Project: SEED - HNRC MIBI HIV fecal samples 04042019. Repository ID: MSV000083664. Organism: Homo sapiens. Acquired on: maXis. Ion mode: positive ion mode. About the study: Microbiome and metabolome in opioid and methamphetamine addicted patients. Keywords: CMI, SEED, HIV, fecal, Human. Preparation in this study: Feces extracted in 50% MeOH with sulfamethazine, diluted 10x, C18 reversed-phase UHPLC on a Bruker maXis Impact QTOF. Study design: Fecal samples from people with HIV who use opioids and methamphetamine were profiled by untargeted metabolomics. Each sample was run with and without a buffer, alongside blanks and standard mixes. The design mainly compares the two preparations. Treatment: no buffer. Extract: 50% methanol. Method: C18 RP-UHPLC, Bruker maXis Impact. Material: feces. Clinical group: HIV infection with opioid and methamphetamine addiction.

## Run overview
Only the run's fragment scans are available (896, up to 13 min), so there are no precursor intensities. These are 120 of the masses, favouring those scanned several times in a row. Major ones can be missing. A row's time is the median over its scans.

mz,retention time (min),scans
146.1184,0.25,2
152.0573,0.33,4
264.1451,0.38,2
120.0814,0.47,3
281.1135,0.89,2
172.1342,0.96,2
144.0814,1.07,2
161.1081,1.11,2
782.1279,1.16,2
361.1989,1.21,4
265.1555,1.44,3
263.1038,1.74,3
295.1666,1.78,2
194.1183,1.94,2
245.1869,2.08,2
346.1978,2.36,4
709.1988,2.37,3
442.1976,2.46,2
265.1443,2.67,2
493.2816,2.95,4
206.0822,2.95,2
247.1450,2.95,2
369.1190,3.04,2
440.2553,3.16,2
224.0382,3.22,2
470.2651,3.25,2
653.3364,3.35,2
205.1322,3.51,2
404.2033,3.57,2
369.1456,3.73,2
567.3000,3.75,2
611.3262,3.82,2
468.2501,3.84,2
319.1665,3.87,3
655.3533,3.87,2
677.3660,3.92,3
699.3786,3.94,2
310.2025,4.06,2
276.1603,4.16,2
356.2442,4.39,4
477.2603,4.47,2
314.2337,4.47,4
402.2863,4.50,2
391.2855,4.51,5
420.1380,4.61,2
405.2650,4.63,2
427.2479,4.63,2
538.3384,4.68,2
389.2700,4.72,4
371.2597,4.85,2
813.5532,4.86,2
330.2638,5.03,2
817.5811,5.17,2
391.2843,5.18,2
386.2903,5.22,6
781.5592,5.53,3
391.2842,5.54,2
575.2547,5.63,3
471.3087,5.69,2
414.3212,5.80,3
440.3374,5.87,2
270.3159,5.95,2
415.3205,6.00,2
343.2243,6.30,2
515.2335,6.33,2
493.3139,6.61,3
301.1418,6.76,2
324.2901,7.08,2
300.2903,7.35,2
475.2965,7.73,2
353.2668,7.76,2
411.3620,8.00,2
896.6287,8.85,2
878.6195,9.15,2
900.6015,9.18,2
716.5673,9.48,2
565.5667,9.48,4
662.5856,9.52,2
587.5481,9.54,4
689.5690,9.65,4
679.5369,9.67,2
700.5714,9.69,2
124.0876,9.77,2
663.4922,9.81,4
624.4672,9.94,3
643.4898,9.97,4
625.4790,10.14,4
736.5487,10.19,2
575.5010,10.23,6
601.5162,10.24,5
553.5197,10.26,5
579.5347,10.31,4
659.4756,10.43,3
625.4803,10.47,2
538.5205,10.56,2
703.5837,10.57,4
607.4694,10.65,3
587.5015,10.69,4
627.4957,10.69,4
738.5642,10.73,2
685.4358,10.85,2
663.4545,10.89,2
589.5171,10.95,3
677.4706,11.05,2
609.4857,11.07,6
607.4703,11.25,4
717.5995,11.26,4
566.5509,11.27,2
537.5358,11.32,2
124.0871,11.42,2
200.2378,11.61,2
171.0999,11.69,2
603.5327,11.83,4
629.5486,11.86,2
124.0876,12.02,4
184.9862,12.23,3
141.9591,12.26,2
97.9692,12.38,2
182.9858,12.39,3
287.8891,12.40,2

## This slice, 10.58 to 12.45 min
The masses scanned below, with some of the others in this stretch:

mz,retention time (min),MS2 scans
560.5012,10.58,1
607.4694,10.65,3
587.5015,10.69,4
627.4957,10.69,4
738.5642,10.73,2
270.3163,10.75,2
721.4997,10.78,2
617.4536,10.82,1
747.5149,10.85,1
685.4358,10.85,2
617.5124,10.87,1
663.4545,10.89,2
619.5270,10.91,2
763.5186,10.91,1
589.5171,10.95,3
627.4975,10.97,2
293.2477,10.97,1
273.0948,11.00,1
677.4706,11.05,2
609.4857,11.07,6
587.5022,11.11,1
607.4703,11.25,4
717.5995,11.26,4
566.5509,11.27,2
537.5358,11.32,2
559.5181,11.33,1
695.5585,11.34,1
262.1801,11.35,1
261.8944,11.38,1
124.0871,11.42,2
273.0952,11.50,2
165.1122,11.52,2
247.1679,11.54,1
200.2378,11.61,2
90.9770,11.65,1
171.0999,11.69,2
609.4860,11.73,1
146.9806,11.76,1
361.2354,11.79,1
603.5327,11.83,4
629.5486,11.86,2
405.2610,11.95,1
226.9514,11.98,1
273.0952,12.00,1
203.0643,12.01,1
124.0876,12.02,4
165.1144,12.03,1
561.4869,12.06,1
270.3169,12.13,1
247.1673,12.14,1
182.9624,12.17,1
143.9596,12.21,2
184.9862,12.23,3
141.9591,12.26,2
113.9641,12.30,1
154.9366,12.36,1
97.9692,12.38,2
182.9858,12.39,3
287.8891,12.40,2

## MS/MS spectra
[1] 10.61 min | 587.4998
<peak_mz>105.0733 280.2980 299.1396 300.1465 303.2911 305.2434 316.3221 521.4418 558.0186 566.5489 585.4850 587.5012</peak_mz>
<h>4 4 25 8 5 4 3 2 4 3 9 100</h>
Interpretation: Ion formula probably C36H68NaO4+. This scan alone may not settle the call.

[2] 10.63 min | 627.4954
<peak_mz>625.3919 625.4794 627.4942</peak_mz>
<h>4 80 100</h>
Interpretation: Candidate ion formulas, none certain: C35H67N2O7+, score 0.16; C40H67O5+, score 0.12. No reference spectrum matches.

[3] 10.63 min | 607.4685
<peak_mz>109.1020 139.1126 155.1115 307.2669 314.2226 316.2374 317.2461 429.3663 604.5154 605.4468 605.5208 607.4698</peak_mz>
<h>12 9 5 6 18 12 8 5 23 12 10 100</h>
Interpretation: Ion formula probably C38H64NaO4+. This scan alone may not settle the call. Estimated probability 0.72.
Annotated peaks: 109.1020: C8H13+; 139.1126: C9H15O+; 307.2669: C20H35O2+; 607.4698: precursor
Chance of each structure for C38H64O4 [M+Na]+: CCCCCC=CCC=CCC=CCC=CCCCC(=O)OC(CC=CCCCCCCCC(=O)O)CCCCCC, p=0.10; CCC=CCC=CCC=CCC=CCC=CCCCC(=O)OC(CCCCCCCCC)CCCCCCCC(=O)O, p=0.04; CCC=CCC=CCC=CCC=CCC=CCCCC(=O)OC(CCCCCCCC)CCCCCCCCC(=O)O, p=0.03; other, p=0.83

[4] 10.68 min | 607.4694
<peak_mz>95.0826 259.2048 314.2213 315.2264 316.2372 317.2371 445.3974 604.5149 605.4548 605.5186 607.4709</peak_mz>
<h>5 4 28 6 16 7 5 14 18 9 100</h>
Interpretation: Ion formula probably C38H64NaO4+. This scan alone may not settle the call.

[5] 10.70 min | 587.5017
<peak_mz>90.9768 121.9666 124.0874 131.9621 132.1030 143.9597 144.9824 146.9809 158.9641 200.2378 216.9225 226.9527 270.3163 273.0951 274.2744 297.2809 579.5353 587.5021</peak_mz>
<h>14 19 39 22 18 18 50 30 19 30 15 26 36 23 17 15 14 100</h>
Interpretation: Ion formula probably C36H68NaO4+. This scan alone may not settle the call. Much of the strong signal is not assigned to this ion.

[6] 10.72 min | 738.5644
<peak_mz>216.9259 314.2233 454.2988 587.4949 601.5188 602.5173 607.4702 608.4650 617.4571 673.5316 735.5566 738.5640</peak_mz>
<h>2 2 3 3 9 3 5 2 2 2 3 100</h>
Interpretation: [M+Na]+ of C44H77NO6; a weak lead is CCCCCCCCCCCCCCCCCC(=O)OC1CCC2(C)C(CCC3C2CC(O)C2(C)C(C(C)CCC(=O)NCC(=O)O)CCC32)C1 or something close to it. Estimated probability 0.52. Likely class: Steroids and steroid derivatives. This ion alone may not settle the call.
Annotated peaks: 454.2988: C26H41NNaO4+; 607.4702: C38H64NaO4+; 608.4650: C37H63NNaO4+; 738.5640: precursor

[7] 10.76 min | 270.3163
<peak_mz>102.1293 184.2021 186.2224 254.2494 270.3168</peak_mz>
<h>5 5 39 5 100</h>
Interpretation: Composition C18H40N+; not identified further. Estimated probability 1.00. Likely class: Organonitrogen compounds.
Annotated peaks: 102.1293: C6H16N+; 186.2224: C12H28N+; 270.3168: precursor

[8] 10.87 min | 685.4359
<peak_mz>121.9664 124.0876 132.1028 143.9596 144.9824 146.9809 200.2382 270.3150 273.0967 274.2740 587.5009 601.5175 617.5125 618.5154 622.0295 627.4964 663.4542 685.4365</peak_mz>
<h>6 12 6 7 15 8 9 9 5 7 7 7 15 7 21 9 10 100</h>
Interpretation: Composition C42H63NaO4P+; not identified further. This ion alone may not settle the call.

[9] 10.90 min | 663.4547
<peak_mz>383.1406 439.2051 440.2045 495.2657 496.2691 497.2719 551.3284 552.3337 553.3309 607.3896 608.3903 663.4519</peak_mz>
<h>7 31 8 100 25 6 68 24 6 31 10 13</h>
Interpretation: Neutral formula C42H63O4P ([M+H]+); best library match Tris(2,4-di-tert-butylphenyl)phosphate, SMILES c1(C(C)(C)C)ccc(OP(=O)(Oc2ccc(C(C)(C)C)cc2C(C)(C)C)Oc2ccc(C(C)(C)C)cc2C(C)(C)C)c(C(C)(C)C)c1. Belongs to Organic phosphoric acids and derivatives.
Annotated peaks: 383.1406: C22H24O4P+; 439.2051: C26H32O4P+; 495.2657: C30H40O4P+; 551.3284: C34H48O4P+; 607.3896: C38H56O4P+; 663.4519: precursor

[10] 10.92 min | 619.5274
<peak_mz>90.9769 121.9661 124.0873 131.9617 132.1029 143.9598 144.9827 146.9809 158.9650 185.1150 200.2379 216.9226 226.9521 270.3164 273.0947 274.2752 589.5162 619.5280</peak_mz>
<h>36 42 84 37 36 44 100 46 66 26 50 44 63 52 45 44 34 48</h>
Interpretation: Ion formula probably C37H72NaO5+. This ion alone may not settle the call. Much of the strong signal is not assigned to this ion.

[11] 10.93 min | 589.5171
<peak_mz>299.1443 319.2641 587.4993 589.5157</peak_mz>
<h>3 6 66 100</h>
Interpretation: Likely inorganic or metal-containing ion. This scan alone may not settle the call. Estimated probability 0.76.

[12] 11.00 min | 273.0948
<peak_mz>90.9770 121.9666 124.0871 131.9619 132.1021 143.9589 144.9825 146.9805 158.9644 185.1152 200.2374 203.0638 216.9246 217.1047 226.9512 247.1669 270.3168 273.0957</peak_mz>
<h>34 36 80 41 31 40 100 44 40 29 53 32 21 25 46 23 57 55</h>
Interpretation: No formula scored well. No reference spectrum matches.

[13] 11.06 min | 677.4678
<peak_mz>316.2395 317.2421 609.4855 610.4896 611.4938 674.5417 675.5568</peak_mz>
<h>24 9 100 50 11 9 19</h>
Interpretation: Candidate ion formulas, none certain: C36H71O7P2+, score 0.15. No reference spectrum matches.

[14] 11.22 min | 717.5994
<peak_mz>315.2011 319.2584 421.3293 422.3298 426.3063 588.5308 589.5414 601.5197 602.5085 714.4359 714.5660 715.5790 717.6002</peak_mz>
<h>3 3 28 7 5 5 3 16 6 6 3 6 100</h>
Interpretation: Candidate ion formulas, none certain: C40H81N2O8+, score 0.15. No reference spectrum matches.

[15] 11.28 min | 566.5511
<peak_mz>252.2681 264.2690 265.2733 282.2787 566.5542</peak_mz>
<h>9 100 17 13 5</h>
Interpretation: Cer 18:1;O2/18:0, C36H71NO3, [M+H]+; ceramide by its class-specific fragments. Double-bond positions are not determined.
Annotated peaks: 252.2681: C17H34N+; 264.2690: C18H34N+; 282.2787: C18H36NO+; 566.5542: precursor

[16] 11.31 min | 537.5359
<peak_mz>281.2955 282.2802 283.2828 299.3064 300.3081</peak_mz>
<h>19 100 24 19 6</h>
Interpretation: [M+H]+ of C34H68N2O2; a weak lead is N-[2-(hexadecanoylamino)ethyl]hexadecanamide, CCCCCCCCCCCCCCCC(=O)NCCNC(=O)CCCCCCCCCCCCCCC or something close to it. Estimated probability 0.68. Likely class: Fatty Acyls.
Annotated peaks: 281.2955: C18H37N2+; 282.2802: C18H36NO+; 299.3064: C18H39N2O+

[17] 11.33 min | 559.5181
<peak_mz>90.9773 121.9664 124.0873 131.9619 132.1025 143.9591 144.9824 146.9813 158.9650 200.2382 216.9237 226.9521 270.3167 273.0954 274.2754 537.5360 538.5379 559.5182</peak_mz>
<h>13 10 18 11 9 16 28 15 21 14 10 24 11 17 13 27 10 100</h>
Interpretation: Comes out with scan 16, and the two masses fit one molecule, C34H68N2O2, as [M+H]+ there and [M+Na]+ here. That would make the ion C34H68N2NaO2+.

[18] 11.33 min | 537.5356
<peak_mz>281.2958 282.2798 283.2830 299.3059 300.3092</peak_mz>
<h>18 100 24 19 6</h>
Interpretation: [M+H]+ of C34H68N2O2; a weak lead is N-[2-(hexadecanoylamino)ethyl]hexadecanamide, CCCCCCCCCCCCCCCC(=O)NCCNC(=O)CCCCCCCCCCCCCCC or something close to it. Estimated probability 0.68. Likely class: Fatty Acyls.
Annotated peaks: 281.2958: C18H37N2+; 282.2798: C18H36NO+; 299.3059: C18H39N2O+

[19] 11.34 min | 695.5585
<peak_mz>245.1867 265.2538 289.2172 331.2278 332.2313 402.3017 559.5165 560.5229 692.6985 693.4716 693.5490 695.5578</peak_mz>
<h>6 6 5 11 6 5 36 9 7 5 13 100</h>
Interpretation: Candidate ion formulas, none certain: C40H75N2O7+, score 0.08. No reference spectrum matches.

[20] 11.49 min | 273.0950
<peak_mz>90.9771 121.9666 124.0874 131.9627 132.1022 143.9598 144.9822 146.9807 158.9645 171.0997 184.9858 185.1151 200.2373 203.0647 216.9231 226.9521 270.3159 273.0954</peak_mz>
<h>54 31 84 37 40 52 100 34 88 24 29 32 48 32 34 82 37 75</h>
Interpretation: No formula scored well. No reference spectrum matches.

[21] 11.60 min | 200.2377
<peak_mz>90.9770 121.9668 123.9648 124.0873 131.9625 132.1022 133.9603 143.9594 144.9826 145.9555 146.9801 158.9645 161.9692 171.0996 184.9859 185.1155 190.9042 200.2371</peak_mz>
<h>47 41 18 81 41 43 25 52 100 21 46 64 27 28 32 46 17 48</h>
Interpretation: Ion formula probably C13H30N+. This scan alone may not settle the call. Much of the strong signal is not assigned to this ion.

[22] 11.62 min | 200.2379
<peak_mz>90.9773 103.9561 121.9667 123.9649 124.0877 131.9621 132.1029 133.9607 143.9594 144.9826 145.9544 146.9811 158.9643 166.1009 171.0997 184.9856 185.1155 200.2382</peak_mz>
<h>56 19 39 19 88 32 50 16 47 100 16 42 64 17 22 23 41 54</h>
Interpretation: Ion formula probably C13H30N+. This scan alone may not settle the call. Much of the strong signal is not assigned to this ion.

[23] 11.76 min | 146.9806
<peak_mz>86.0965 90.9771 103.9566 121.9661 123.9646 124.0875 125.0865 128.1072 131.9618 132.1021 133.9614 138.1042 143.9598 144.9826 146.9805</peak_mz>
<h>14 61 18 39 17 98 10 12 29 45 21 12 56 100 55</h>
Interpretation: Likely inorganic or metal-containing ion. Estimated probability 0.80.

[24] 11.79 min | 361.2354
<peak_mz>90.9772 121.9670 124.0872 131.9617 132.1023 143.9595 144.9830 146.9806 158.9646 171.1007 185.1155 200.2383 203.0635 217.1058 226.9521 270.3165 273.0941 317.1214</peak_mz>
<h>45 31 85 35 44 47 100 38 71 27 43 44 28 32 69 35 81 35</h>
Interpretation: No formula scored well. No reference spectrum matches.

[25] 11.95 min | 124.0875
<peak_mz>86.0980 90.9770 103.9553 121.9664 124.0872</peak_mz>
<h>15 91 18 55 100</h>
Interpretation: Composition C6H10N3+; not identified further. This scan alone may not settle the call. Much of the strong signal is not assigned to this ion.

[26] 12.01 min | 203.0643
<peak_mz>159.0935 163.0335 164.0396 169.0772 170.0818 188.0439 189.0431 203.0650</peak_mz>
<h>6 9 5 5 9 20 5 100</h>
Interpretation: Likely formula C11H10N2S ([M+H]+, ion C11H11N2S+).

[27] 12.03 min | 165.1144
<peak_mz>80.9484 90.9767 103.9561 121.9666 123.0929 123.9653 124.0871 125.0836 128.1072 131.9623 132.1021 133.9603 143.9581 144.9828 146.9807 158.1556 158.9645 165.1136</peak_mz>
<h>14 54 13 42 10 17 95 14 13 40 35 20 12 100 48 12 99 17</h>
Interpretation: Ion formula probably C8H13N4+. This scan alone may not settle the call. Much of the strong signal is not assigned to this ion.

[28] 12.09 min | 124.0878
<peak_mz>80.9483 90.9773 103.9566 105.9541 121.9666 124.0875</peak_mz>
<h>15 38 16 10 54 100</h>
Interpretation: Ion formula probably C6H10N3+. This scan alone may not settle the call.

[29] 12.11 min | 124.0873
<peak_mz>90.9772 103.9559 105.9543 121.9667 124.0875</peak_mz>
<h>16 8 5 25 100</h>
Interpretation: Composition C6H10N3+; not identified further. This scan alone may not settle the call.

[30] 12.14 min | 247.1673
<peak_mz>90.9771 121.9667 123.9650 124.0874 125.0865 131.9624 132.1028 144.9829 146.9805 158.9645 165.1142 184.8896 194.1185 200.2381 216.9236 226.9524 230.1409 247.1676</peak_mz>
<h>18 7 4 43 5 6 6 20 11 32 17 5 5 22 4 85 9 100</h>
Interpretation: Ion formula probably C12H19N6+. This scan alone may not settle the call. Much of the strong signal is not assigned to this ion.

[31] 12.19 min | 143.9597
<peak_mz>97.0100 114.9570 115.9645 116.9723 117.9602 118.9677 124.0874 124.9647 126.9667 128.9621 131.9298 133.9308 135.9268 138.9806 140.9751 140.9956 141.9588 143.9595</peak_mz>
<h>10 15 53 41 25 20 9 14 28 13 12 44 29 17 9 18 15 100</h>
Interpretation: Likely inorganic or metal-containing ion. Estimated probability 0.80.

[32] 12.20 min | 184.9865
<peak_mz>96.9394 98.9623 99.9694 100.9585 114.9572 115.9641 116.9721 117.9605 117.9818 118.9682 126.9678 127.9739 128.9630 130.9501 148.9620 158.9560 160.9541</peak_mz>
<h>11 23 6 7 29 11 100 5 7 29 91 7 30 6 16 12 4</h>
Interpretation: Likely inorganic or metal-containing ion. Estimated probability 0.80.

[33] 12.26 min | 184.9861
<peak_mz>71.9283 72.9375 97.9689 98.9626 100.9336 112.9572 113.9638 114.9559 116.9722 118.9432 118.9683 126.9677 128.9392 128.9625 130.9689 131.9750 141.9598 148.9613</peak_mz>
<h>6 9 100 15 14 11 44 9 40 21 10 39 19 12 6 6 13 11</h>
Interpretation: Likely inorganic or metal-containing ion. Estimated probability 0.80.

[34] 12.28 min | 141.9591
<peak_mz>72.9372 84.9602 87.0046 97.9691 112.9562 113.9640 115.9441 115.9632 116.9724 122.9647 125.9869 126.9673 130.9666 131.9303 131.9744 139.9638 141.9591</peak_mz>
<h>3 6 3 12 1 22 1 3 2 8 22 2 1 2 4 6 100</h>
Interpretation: Likely inorganic or metal-containing ion. This scan alone may not settle the call. Estimated probability 0.74.

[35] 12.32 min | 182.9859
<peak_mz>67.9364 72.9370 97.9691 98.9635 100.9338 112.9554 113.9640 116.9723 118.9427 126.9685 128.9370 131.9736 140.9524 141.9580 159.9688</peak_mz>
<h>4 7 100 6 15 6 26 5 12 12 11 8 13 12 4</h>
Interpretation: Likely inorganic or metal-containing ion. Estimated probability 0.80.

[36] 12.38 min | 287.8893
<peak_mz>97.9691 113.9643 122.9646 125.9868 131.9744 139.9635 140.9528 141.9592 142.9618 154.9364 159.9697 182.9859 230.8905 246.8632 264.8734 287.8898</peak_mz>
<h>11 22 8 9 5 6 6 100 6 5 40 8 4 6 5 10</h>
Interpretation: Likely inorganic or metal-containing ion. Estimated probability 0.80.

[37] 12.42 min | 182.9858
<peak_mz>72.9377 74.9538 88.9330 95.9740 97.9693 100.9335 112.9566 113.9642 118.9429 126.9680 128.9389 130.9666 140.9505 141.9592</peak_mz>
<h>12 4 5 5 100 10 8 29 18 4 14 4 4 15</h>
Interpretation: Likely inorganic or metal-containing ion. Estimated probability 0.80.

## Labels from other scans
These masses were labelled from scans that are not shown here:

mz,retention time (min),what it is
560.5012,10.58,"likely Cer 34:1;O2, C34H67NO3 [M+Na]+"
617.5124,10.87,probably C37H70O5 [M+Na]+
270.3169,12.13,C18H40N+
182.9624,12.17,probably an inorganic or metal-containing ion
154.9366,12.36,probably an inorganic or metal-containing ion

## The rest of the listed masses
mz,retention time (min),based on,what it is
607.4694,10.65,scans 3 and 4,tentatively C38H64NaO4+
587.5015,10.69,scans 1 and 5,tentatively C36H68NaO4+
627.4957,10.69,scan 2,no label
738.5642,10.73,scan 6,"tentatively CCCCCCCCCCCCCCCCCC(=O)OC1CCC2(C)C(CCC3C2CC(O)C2(C)C(C(C)CCC(=O)NCC(=O)O)CCC32)C1 or an isomer, C44H77NO6 [M+Na]+"
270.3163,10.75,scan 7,C18H40N+
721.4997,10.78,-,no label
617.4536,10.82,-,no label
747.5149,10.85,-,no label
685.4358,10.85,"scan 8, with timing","probably [M+Na]+ of the molecule that gives 663.4545 (putatively Tris(2,4-di-tert-butylphenyl)phosphate), usually a lab contaminant"
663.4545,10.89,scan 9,"putatively Tris(2,4-di-tert-butylphenyl)phosphate, C42H63O4P [M+H]+, usually a lab contaminant"
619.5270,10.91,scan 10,tentatively C37H72NaO5+ (the spectrum may be mixed)
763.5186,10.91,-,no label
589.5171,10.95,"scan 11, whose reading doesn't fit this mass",no label
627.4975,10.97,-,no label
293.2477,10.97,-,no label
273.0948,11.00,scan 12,no label
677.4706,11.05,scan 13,no label
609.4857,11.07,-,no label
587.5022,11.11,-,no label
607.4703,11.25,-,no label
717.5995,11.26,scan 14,no label
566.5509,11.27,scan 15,"Cer 18:1;O2/18:0, C36H71NO3 [M+H]+"
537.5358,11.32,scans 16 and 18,"tentatively N-[2-(hexadecanoylamino)ethyl]hexadecanamide or an isomer, C34H68N2O2 [M+H]+, usually a lab contaminant"
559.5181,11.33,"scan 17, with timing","probably [M+Na]+ of the molecule that gives 537.5358 (tentatively N-[2-(hexadecanoylamino)ethyl]hexadecanamide or an isomer), usually a lab contaminant"
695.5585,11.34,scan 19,no label
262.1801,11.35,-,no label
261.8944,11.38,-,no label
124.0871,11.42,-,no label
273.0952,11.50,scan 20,no label
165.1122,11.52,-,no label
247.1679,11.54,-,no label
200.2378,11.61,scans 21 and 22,tentatively C13H30N+ (the spectrum may be mixed)
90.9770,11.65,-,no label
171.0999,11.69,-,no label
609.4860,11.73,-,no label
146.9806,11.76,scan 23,probably an inorganic or metal-containing ion
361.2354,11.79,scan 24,no label
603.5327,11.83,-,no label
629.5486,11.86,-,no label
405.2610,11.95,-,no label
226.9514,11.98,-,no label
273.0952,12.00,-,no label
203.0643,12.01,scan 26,probably C11H10N2S [M+H]+
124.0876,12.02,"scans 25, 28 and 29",probably C6H10N3+ (the spectrum may be mixed)
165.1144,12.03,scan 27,tentatively C8H13N4+ (the spectrum may be mixed)
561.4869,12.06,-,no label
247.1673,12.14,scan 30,tentatively C12H19N6+ (the spectrum may be mixed)
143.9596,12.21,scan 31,probably an inorganic or metal-containing ion
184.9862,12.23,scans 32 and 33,probably an inorganic or metal-containing ion
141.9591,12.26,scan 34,probably an inorganic or metal-containing ion
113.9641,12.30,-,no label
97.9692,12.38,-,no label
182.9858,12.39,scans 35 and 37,probably an inorganic or metal-containing ion
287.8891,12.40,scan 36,probably an inorganic or metal-containing ion

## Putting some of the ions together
- At 10.89 min, 2 masses probably come from one molecule, putatively Tris(2,4-di-tert-butylphenyl)phosphate (C42H63O4P), usually a lab contaminant: 663.4545 [M+H]+ and 685.4358 [M+Na]+.
- At 11.32 min, 2 masses probably come from one molecule, tentatively N-[2-(hexadecanoylamino)ethyl]hexadecanamide or an isomer (C34H68N2O2), usually a lab contaminant: 537.5358 [M+H]+ and 559.5181 [M+Na]+.